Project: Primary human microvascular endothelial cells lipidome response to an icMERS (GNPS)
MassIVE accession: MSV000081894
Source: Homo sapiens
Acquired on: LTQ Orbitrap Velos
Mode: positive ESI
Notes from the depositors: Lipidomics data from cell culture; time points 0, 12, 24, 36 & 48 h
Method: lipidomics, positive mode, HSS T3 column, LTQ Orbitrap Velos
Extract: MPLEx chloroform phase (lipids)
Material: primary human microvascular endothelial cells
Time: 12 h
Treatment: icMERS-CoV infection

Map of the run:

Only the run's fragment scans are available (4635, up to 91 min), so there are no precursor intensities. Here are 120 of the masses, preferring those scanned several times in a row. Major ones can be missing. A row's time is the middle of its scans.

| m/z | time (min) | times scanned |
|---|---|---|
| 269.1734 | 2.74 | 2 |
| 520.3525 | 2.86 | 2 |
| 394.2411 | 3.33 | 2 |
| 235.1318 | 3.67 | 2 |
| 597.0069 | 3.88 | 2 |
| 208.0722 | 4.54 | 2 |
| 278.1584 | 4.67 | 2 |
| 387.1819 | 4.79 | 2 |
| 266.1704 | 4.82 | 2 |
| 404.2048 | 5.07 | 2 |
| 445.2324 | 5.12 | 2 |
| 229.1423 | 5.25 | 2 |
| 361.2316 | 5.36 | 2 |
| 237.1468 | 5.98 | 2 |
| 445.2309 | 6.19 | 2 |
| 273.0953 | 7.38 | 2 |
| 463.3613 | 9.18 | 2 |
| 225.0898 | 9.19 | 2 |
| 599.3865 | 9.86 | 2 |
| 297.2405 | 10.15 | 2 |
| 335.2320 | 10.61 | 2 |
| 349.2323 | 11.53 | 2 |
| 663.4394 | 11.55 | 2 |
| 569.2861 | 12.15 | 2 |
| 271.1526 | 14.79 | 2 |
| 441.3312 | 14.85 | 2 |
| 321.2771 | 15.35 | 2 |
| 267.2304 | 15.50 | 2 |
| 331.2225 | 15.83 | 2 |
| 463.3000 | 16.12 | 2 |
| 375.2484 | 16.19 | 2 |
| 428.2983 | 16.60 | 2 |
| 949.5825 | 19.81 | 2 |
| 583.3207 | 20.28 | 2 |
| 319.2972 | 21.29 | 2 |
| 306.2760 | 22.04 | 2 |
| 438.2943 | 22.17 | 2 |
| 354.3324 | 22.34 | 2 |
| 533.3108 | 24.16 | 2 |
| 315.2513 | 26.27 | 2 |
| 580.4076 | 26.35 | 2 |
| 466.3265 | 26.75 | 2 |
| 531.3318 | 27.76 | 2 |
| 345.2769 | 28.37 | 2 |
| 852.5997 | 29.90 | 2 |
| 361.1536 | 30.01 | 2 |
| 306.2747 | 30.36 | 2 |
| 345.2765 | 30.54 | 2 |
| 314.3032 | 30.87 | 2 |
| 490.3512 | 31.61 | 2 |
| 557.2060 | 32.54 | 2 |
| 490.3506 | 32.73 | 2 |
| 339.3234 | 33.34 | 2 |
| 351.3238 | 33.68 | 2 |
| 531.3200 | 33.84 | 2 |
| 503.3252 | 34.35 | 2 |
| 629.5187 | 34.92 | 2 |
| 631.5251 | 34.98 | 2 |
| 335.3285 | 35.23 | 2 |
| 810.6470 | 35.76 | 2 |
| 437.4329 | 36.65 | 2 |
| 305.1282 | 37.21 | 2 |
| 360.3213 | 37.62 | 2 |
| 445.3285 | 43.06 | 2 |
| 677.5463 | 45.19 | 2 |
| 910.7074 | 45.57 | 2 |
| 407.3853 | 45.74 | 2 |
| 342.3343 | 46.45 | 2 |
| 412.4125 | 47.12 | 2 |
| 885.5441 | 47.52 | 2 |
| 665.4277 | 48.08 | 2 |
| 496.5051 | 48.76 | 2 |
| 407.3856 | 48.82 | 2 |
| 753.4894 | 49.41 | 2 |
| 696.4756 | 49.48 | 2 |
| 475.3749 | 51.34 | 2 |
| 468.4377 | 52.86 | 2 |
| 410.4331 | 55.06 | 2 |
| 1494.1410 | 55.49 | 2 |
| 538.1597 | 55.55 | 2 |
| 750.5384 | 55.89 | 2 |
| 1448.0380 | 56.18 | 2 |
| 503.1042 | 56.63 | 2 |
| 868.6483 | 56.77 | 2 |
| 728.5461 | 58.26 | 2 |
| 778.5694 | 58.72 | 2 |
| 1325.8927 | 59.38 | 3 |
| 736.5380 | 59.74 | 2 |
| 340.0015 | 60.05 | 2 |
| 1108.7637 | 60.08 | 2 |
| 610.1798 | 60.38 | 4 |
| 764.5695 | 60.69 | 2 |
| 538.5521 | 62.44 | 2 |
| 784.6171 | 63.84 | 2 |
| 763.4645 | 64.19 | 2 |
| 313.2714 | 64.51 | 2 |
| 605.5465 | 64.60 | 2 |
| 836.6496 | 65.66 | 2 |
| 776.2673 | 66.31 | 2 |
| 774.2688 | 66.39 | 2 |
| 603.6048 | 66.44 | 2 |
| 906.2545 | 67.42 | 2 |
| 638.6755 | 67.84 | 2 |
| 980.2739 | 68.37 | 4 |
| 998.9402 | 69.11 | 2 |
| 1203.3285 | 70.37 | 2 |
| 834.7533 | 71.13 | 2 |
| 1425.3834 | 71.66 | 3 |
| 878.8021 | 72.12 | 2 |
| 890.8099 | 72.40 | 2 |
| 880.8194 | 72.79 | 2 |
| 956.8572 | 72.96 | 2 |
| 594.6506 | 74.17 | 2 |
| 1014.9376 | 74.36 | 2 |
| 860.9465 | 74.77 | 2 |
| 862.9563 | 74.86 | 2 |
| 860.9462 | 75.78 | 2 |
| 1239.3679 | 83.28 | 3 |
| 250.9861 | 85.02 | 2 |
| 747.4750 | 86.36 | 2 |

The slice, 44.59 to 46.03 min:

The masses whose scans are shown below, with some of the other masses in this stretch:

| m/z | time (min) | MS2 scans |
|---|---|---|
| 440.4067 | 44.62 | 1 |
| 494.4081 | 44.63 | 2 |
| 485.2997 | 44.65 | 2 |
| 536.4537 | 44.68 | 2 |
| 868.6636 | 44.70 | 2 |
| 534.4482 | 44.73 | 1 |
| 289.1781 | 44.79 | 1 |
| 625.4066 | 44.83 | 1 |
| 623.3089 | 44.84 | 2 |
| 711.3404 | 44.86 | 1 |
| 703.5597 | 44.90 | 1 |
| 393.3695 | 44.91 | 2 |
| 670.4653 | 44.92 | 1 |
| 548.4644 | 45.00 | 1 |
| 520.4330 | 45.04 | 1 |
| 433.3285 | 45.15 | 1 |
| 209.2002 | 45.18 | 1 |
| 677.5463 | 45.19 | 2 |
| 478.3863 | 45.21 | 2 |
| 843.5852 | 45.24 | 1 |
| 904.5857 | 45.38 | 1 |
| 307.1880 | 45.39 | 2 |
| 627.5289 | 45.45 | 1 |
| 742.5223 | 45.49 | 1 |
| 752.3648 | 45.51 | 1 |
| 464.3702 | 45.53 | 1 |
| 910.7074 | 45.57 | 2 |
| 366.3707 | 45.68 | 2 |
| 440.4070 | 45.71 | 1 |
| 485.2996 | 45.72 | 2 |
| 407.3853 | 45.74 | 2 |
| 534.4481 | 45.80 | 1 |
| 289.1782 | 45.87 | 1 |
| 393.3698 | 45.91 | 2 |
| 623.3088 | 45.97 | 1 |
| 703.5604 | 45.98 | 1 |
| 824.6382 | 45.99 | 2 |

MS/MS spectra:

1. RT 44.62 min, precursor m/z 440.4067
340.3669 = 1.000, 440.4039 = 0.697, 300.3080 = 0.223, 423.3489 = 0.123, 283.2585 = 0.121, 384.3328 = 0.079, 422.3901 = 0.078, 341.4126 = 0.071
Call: Candidate ion formulas, none certain: C27H54NO3+, score 0.21.

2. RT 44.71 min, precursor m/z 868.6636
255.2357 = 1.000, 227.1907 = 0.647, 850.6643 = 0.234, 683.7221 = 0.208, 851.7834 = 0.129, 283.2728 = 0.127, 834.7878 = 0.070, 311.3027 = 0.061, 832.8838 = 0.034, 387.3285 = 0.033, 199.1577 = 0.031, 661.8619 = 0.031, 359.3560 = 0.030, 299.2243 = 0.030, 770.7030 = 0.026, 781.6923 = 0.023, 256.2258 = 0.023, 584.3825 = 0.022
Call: Ion formula C46H94NO13+; adduct and structure open. A better scan would help confirm this. Much of the strong signal is not assigned to this ion.

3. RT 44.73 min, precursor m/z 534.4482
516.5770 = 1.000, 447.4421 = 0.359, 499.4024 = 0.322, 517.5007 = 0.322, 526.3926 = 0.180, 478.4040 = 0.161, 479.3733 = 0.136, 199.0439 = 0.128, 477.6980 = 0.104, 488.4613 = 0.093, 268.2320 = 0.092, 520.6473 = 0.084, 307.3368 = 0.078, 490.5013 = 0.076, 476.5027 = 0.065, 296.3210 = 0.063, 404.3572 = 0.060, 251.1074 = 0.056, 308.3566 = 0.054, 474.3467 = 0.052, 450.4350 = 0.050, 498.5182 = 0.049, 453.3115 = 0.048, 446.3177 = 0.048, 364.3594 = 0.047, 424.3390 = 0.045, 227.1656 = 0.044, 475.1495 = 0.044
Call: Best ion formula, uncertain: C33H60NO4+. A better scan would help confirm this.

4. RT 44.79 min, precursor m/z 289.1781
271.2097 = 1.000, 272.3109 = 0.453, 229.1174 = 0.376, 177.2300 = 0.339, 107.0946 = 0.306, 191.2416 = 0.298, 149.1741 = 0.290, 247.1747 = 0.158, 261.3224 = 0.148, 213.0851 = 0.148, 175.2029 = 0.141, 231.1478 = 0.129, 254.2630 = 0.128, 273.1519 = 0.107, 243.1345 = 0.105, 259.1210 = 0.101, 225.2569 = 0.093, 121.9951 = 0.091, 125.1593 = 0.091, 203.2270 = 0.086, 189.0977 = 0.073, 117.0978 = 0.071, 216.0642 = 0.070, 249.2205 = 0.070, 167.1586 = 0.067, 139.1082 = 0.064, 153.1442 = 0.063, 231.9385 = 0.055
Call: Best ion formula, uncertain: C18H25O3+. A better scan would help confirm this. Much of the strong signal is not assigned to this ion.

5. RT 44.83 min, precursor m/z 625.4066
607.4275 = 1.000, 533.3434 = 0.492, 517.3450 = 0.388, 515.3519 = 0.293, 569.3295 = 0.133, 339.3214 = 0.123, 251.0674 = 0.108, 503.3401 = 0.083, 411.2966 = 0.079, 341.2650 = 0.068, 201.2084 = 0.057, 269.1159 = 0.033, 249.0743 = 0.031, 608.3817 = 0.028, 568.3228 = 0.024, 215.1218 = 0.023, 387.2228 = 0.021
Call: Best ion formula, uncertain: C38H57O7+. Another ion of the same compound would help confirm this. Much of the strong signal is not assigned to this ion.

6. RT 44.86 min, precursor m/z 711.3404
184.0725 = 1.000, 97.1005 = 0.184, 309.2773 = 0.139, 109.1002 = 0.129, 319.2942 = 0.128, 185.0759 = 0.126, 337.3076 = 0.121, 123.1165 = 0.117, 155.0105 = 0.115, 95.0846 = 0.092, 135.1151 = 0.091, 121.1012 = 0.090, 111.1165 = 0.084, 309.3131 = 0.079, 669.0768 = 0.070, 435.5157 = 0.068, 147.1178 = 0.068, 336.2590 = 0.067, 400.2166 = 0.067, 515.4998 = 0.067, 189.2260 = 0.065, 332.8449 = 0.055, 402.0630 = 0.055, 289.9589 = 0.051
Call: Small ions: 123.1165 C9H15+, 121.1012 C9H13+, 111.1165 C8H15+, 109.1002 C8H13+, 97.1005 C7H13+, 95.0846 C7H11+.

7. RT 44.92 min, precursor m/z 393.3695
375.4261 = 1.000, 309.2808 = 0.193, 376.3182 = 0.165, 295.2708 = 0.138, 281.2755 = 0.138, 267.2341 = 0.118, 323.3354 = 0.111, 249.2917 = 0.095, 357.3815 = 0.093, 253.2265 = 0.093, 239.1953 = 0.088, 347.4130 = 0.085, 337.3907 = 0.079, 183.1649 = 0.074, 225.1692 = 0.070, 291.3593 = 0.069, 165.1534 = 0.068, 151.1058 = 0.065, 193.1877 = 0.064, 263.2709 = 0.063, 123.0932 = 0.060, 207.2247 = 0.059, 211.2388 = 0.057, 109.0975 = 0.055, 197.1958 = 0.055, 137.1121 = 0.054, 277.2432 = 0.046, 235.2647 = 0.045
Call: Best ion formula, uncertain: C26H49O2+. A better scan would help confirm this. Much of the strong signal is not assigned to this ion.

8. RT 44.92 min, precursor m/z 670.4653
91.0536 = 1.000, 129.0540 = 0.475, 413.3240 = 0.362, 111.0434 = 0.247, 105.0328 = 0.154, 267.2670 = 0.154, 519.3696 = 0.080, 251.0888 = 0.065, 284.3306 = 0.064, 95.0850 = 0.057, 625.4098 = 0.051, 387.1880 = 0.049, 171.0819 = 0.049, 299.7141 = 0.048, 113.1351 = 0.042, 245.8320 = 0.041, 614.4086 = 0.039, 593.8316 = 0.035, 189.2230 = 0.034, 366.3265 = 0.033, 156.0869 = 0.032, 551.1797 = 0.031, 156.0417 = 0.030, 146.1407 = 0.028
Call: Candidate ion formulas, none certain: C35H69NNaO7S+, score 0.10. Small ions: 129.0540 C6H9O3+, 111.0434 C6H7O2+, 95.0850 C7H11+, 91.0536 C7H7+.

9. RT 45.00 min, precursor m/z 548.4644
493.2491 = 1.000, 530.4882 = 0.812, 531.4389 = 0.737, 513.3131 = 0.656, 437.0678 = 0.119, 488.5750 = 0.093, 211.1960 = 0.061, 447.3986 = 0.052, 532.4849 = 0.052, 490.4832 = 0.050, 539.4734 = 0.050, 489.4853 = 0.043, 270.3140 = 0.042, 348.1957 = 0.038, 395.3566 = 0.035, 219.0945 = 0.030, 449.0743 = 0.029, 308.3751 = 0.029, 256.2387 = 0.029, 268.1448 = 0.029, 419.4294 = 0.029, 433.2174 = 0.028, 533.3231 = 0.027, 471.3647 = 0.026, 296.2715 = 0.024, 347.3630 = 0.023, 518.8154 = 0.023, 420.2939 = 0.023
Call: Best ion formula, uncertain: C34H62NO4+. Much of the strong signal is not assigned to this ion.

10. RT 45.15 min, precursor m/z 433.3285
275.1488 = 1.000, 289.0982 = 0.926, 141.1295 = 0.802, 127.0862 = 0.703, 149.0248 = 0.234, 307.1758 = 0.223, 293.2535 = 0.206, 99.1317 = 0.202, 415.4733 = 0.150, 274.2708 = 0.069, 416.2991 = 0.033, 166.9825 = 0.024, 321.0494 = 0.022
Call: Ion formula C27H45O4+; adduct and structure open. A better scan would help confirm this. Much of the strong signal is not assigned to this ion.

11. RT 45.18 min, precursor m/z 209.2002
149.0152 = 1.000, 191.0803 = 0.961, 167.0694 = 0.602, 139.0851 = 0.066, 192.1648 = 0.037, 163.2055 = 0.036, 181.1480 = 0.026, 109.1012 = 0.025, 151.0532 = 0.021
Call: Ion formula C13H25N2+; adduct and structure open. A better scan would help confirm this. Much of the strong signal is not assigned to this ion.

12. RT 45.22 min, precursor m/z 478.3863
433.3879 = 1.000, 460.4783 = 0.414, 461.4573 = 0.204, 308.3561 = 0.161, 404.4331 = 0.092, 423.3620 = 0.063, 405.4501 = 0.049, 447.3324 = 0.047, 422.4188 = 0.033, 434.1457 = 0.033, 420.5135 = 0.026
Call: Best ion formula, uncertain: C29H52NO4+.
Ranked candidates for C29H53NO5 [M+H-H2O]+:
Orlistat, CCCCCCCCCCCC(CC1OC(=O)C1CCCCCC)OC(=O)C(CC(C)C)NC=O 39%
none of these 61%
Peak formulas, by exact mass:
433.3879 = C28H51NO2+•

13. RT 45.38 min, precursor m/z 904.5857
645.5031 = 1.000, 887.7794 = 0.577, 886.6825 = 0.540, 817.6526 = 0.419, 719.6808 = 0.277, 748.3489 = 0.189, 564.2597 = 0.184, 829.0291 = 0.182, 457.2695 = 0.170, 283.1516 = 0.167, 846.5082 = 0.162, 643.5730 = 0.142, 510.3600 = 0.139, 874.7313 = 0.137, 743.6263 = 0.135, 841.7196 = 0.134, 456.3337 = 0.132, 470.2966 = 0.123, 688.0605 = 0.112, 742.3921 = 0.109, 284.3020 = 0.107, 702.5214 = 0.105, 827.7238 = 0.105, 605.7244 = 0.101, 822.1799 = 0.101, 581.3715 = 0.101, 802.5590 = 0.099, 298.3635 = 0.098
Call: Tentatively the lipid PI 38:4 (C47H83O13P, [M+NH4]+).

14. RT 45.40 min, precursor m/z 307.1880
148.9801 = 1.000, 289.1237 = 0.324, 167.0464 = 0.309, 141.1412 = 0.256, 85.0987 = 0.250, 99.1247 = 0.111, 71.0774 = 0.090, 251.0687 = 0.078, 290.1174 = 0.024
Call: Ion formula C18H27O4+; adduct and structure open. A better scan would help confirm this. Much of the strong signal is not assigned to this ion.

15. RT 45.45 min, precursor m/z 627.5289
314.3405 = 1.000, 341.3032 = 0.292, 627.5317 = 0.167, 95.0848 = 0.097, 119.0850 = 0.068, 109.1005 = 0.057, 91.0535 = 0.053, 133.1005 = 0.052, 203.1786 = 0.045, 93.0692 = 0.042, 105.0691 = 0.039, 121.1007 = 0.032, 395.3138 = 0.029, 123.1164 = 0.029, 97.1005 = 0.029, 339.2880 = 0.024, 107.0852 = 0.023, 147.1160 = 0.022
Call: Best ion formula, uncertain: C41H71O4+. Much of the strong signal is not assigned to this ion.

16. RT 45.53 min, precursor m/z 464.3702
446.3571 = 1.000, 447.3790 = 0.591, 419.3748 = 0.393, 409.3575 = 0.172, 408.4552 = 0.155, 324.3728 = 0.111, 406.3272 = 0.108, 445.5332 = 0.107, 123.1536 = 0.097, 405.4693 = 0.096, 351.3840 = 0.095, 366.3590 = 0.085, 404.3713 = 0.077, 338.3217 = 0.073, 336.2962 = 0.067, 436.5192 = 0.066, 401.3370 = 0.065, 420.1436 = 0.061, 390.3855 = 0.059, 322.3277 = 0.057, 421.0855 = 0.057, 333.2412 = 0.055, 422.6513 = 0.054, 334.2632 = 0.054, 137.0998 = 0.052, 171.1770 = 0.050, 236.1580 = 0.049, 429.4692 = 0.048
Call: Best ion formula, uncertain: C28H50NO4+.

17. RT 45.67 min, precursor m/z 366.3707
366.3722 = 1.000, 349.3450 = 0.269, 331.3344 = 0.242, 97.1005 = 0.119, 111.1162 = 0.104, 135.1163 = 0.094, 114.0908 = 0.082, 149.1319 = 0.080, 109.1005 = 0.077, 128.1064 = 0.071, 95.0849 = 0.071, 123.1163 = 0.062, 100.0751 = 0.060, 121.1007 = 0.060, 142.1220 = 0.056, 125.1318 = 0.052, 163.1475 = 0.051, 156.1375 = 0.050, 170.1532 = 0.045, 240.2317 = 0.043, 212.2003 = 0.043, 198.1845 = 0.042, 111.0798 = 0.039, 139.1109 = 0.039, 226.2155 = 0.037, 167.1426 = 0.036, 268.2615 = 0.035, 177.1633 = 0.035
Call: C24H48NO+; most likely C24H47NO as [M+H]+. No structure assigned.
Peak formulas, by exact mass:
95.0849 = C7H11+
97.1005 = C7H13+
100.0751 = C5H10NO+
109.1005 = C8H13+
111.0798 = C7H11O+
111.1162 = C8H15+
114.0908 = C6H12NO+
121.1007 = C9H13+
123.1163 = C9H15+
125.1318 = C9H17+
128.1064 = C7H14NO+
135.1163 = C10H15+
139.1109 = C9H15O+
142.1220 = C8H16NO+
149.1319 = C11H17+
156.1375 = C9H18NO+
163.1475 = C12H19+
167.1426 = C11H19O+ (loss of C13H29N)
170.1532 = C10H20NO+ (loss of C14H28)
177.1633 = C13H21+
198.1845 = C12H24NO+ (loss of C12H24)
212.2003 = C13H26NO+ (loss of C11H22)
226.2155 = C14H28NO+ (loss of C10H20)
240.2317 = C15H30NO+ (loss of C9H18)
268.2615 = C17H34NO+ (loss of C7H14)
331.3344 = C24H43+ (loss of H2O + NH3)
349.3450 = C24H45O+ (loss of NH3)
366.3722 = precursor

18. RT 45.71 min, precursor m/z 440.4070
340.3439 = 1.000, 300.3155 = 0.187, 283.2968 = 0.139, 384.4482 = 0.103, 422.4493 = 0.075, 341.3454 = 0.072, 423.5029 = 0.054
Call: Ion formula C27H54NO3+; adduct and structure open. A better scan would help confirm this. Much of the strong signal is not assigned to this ion.

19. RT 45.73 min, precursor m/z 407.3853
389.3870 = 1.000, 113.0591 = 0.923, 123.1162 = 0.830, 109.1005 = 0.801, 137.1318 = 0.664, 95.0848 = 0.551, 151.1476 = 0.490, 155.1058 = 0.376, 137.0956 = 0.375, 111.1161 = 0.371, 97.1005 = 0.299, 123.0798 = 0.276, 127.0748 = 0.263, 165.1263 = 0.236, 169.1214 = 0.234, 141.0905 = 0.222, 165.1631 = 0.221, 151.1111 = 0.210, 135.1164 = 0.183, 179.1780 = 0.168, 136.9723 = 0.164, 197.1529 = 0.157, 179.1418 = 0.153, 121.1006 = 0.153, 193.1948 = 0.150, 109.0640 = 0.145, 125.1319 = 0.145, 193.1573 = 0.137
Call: C27H51O2+; most likely C27H50O2 as [M+H]+. No structure assigned.
Ranked candidates for C27H50O2 [M+H]+:
CCCCCCCCCCCCCCCCCCCCCCC1=CC(C)OC1=O (in silico) 7%
none of these 93%
Peak formulas, by exact mass:
95.0848 = C7H11+
97.1005 = C7H13+
109.0640 = C7H9O+
109.1005 = C8H13+
111.1161 = C8H15+
113.0591 = C6H9O2+
121.1006 = C9H13+
123.0798 = C8H11O+
123.1162 = C9H15+
125.1319 = C9H17+
127.0748 = C7H11O2+
135.1164 = C10H15+
137.0956 = C9H13O+
137.1318 = C10H17+
141.0905 = C8H13O2+
151.1111 = C10H15O+
151.1476 = C11H19+
155.1058 = C9H15O2+
165.1263 = C11H17O+
165.1631 = C12H21+
169.1214 = C10H17O2+
179.1418 = C12H19O+
179.1780 = C13H23+
193.1573 = C13H21O+
193.1948 = C14H25+
197.1529 = C12H21O2+

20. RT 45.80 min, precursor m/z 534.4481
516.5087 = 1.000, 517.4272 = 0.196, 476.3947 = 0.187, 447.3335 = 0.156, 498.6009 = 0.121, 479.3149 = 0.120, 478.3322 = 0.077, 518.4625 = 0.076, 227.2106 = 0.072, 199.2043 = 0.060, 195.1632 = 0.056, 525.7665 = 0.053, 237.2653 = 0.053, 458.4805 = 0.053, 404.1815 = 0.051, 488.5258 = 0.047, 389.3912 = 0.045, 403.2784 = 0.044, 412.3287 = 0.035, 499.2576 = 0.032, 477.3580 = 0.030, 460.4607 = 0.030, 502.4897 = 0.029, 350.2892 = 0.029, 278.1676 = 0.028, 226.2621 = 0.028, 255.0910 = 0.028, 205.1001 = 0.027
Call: Best ion formula, uncertain: C33H60NO4+. Much of the strong signal is not assigned to this ion.

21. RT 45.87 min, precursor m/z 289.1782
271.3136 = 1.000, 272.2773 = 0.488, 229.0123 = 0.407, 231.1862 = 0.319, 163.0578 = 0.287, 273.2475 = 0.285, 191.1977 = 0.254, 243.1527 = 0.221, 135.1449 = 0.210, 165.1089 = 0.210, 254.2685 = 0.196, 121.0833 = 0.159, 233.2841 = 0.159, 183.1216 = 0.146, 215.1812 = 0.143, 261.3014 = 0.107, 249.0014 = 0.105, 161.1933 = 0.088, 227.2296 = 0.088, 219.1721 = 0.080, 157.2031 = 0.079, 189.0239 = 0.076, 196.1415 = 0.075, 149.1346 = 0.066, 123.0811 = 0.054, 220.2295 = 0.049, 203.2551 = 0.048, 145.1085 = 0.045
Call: Best ion formula, uncertain: C18H25O3+. A better scan would help confirm this. Much of the strong signal is not assigned to this ion.

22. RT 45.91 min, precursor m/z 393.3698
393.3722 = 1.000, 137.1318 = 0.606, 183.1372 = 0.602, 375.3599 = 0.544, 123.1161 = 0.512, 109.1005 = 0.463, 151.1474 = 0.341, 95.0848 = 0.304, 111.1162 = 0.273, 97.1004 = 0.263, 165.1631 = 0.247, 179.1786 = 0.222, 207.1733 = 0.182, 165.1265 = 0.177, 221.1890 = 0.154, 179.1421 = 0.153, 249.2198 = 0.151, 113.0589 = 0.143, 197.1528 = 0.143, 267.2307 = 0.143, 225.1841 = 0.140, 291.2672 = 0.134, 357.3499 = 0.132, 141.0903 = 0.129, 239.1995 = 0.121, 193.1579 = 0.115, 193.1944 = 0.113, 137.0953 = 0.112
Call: Best ion formula, uncertain: C26H49O2+.
Peak formulas, by exact mass:
95.0848 = C7H11+
97.1004 = C7H13+
109.1005 = C8H13+
111.1162 = C8H15+
113.0589 = C6H9O2+
123.1161 = C9H15+
137.0953 = C9H13O+
137.1318 = C10H17+
141.0903 = C8H13O2+
151.1474 = C11H19+
165.1265 = C11H17O+
165.1631 = C12H21+
179.1421 = C12H19O+
179.1786 = C13H23+
183.1372 = C11H19O2+
193.1579 = C13H21O+
193.1944 = C14H25+
197.1528 = C12H21O2+ (loss of C14H28)
207.1733 = C14H23O+ (loss of C12H26O)
221.1890 = C15H25O+ (loss of C11H24O)
225.1841 = C14H25O2+ (loss of C12H24)
239.1995 = C15H27O2+ (loss of C11H22)
249.2198 = C17H29O+ (loss of C9H20O)
267.2307 = C17H31O2+ (loss of C9H18)
291.2672 = C20H35O+ (loss of C6H14O)
357.3499 = C26H45+ (loss of 2 H2O)
375.3599 = C26H47O+ (loss of H2O)
393.3722 = precursor

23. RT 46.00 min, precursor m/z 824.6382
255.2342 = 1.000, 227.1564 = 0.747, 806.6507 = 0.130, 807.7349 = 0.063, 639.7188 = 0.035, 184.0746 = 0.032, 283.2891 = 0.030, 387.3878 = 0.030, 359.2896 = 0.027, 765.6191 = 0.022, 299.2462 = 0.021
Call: Ion formula C44H90NO12+; adduct and structure open. A better scan would help confirm this.

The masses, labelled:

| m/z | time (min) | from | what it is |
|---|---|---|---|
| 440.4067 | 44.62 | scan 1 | unknown |
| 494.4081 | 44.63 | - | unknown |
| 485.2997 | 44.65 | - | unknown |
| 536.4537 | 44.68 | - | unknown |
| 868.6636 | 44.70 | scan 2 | probably C46H94NO13+ (the spectrum may be mixed) |
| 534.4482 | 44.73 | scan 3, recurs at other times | tentatively C33H60NO4+ (perhaps background, or a peak's tail) |
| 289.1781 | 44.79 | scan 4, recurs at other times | tentatively C18H25O3+ (the spectrum may be mixed) (perhaps background, or a peak's tail) |
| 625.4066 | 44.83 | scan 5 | tentatively C38H57O7+ (the spectrum may be mixed) |
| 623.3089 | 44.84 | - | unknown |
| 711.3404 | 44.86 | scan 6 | unknown |
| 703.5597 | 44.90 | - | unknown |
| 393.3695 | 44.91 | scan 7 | tentatively C26H49O2+ (the spectrum may be mixed) |
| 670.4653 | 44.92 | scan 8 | unknown |
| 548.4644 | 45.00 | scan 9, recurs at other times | tentatively C34H62NO4+ (the spectrum may be mixed) (perhaps background, or a peak's tail) |
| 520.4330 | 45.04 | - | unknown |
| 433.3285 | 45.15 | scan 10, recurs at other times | probably C27H45O4+ (the spectrum may be mixed) (perhaps background, or a peak's tail) |
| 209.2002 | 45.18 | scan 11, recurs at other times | probably C13H25N2+ (the spectrum may be mixed) (perhaps background, or a peak's tail) |
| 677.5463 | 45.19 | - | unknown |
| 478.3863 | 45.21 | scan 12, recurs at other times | tentatively C29H52NO4+ (perhaps background, or a peak's tail) |
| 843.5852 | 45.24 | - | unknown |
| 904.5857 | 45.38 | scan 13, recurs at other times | tentatively PI 38:4, C47H83O13P [M+NH4]+ (perhaps background, or a peak's tail) |
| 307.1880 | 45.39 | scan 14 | probably C18H27O4+ (the spectrum may be mixed) |
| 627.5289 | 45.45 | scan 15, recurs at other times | tentatively C41H71O4+ (the spectrum may be mixed) (perhaps background, or a peak's tail) |
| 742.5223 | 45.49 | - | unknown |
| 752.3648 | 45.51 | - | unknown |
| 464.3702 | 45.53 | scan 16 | tentatively C28H50NO4+ |
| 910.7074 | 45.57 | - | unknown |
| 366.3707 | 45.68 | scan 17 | probably C24H47NO [M+H]+ |
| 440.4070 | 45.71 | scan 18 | probably C27H54NO3+ (the spectrum may be mixed) |
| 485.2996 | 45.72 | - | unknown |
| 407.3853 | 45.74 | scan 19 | probably C27H50O2 [M+H]+ |
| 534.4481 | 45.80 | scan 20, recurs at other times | tentatively C33H60NO4+ (the spectrum may be mixed) (perhaps background, or a peak's tail) |
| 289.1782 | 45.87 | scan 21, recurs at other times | tentatively C18H25O3+ (the spectrum may be mixed) (perhaps background, or a peak's tail) |
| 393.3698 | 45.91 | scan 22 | tentatively C26H49O2+ |
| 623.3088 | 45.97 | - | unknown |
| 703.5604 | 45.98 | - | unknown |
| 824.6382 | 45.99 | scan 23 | probably C44H90NO12+ |